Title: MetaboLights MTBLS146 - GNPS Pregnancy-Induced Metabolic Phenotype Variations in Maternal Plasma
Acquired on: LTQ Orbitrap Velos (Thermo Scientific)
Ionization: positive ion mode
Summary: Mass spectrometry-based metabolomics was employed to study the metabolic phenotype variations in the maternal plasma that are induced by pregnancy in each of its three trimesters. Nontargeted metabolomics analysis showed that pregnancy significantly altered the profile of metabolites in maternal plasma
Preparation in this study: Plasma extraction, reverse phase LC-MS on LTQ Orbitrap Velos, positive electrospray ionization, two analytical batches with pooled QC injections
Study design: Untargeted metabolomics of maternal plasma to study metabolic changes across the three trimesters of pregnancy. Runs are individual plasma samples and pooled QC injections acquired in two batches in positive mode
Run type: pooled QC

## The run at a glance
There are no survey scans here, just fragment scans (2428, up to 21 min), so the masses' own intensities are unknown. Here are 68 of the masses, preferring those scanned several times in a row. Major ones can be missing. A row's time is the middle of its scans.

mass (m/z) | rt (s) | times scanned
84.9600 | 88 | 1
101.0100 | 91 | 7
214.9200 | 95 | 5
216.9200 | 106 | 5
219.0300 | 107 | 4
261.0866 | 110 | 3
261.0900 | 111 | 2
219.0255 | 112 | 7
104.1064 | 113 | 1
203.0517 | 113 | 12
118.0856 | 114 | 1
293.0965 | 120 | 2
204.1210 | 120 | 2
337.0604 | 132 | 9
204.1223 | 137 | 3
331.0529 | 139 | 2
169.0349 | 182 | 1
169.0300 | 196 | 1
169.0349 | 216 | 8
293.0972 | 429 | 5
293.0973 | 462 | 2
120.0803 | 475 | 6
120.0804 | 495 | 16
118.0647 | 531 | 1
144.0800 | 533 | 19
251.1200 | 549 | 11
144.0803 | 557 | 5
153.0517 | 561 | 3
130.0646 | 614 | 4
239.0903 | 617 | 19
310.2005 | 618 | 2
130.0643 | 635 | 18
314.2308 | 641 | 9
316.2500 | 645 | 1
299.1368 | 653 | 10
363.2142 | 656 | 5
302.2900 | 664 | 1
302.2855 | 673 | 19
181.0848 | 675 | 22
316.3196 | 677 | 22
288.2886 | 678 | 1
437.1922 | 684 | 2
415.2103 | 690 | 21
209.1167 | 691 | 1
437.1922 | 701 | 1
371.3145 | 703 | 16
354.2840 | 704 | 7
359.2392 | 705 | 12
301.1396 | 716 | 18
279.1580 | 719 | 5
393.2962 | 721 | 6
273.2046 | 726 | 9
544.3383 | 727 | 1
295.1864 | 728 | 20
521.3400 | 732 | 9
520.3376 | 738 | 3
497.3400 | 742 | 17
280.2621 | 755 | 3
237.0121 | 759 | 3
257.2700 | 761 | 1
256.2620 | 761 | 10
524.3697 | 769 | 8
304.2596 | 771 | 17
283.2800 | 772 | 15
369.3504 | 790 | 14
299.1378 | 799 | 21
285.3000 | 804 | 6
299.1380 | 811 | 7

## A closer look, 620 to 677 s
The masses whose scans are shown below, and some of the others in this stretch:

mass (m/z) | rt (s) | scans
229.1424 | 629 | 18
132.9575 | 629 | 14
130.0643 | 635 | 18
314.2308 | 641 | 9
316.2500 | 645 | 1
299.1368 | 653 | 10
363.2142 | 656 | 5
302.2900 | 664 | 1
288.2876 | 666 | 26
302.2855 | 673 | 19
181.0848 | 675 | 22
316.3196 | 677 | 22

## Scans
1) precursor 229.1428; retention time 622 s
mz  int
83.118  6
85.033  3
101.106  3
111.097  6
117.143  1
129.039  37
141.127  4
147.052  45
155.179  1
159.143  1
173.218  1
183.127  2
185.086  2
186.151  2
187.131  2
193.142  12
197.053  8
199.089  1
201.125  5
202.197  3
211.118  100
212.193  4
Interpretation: Ion formula C12H21O4+; adduct and structure open. A better scan would help confirm this. Much of the strong signal is not assigned to this ion.

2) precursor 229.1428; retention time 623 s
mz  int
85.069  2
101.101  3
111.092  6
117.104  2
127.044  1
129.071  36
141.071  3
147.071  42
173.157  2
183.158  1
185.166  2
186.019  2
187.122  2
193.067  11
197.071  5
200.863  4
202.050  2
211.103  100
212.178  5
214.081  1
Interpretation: Ion formula probably C12H21O4+. A better scan would help confirm this. Much of the strong signal is not assigned to this ion.

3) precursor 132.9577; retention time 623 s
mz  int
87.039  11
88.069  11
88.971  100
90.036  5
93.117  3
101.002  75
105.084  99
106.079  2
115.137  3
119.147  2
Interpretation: Likely inorganic or metal-containing ion. A better scan would help confirm this. Estimated probability 0.72.

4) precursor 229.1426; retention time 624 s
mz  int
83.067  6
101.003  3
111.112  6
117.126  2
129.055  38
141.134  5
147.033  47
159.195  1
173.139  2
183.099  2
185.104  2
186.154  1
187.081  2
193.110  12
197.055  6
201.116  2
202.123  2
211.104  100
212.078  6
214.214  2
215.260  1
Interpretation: Ion formula probably C12H21O4+. A better scan would help confirm this. Much of the strong signal is not assigned to this ion.

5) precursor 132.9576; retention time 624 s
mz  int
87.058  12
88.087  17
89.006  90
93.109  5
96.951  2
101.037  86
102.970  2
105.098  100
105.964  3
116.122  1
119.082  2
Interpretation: Likely inorganic or metal-containing ion. A better scan would help confirm this. Estimated probability 0.69.

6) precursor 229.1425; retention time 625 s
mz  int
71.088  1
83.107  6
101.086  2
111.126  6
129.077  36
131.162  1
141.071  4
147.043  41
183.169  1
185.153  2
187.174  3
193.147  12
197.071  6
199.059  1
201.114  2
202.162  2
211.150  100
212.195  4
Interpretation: Ion formula C12H21O4+; adduct and structure open. A better scan would help confirm this. Much of the strong signal is not assigned to this ion.

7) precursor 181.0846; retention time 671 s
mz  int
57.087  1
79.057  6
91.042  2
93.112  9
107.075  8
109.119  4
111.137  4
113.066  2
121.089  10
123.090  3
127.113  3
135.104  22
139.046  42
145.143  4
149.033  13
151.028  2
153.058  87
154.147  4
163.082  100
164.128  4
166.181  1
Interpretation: Ion formula probably C10H13O3+. A better scan would help confirm this. Much of the strong signal is not assigned to this ion.

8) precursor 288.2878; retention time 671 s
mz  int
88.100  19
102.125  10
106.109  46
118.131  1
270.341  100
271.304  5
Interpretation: Ion formula probably C17H38NO2+. A better scan would help confirm this. Much of the strong signal is not assigned to this ion.

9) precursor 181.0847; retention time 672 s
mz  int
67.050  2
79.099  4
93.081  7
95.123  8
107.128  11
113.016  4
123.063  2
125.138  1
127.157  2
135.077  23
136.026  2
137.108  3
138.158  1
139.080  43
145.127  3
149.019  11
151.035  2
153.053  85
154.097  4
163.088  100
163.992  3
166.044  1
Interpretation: Ion formula probably C10H13O3+. A better scan would help confirm this. Much of the strong signal is not assigned to this ion.

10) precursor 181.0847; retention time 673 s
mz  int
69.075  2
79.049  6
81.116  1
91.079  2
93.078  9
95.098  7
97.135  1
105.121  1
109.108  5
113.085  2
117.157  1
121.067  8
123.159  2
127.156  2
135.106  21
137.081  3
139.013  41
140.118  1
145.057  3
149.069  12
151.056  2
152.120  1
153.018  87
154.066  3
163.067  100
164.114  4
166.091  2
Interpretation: Ion formula probably C10H13O3+. A better scan would help confirm this. Much of the strong signal is not assigned to this ion.

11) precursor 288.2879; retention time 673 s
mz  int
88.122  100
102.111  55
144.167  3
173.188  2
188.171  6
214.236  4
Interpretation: Ion formula probably C17H38NO2+. A better scan would help confirm this. Much of the strong signal is not assigned to this ion.

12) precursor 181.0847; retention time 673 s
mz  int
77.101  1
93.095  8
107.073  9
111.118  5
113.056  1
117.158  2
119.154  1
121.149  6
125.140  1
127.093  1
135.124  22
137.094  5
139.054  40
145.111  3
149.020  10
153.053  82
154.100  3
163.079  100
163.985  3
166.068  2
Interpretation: Ion formula probably C10H13O3+. A better scan would help confirm this. Much of the strong signal is not assigned to this ion.

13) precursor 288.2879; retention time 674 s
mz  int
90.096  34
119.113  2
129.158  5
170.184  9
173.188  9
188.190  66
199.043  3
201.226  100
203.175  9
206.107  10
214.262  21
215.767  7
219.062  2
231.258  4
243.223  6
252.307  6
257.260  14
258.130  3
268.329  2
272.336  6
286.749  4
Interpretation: Ion formula probably C17H38NO2+. A better scan would help confirm this. Much of the strong signal is not assigned to this ion.

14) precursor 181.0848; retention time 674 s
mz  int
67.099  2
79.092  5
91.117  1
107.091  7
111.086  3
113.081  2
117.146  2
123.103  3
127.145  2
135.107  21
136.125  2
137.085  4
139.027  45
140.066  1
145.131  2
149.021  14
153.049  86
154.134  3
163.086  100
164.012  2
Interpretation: Ion formula probably C10H13O3+. A better scan would help confirm this. Much of the strong signal is not assigned to this ion.

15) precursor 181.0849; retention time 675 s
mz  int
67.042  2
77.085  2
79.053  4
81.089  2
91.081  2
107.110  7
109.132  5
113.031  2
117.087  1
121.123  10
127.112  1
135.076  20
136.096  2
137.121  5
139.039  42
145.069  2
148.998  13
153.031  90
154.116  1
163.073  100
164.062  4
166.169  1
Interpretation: Ion formula probably C10H13O3+.

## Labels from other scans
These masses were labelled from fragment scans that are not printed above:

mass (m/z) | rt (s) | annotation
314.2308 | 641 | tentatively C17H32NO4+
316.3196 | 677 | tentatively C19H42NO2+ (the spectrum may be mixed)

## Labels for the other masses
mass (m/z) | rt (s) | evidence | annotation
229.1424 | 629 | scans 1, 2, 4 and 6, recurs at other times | probably C12H21O4+ (the spectrum may be mixed) (perhaps background, or a peak's tail)
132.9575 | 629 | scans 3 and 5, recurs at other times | probably an inorganic or metal-containing ion (perhaps background, or a peak's tail)
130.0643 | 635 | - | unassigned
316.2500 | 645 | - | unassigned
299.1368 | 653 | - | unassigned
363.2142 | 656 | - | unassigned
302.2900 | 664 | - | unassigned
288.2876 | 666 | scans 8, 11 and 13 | tentatively C17H38NO2+ (the spectrum may be mixed)
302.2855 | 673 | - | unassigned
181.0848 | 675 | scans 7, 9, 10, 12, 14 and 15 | tentatively C10H13O3+ (the spectrum may be mixed)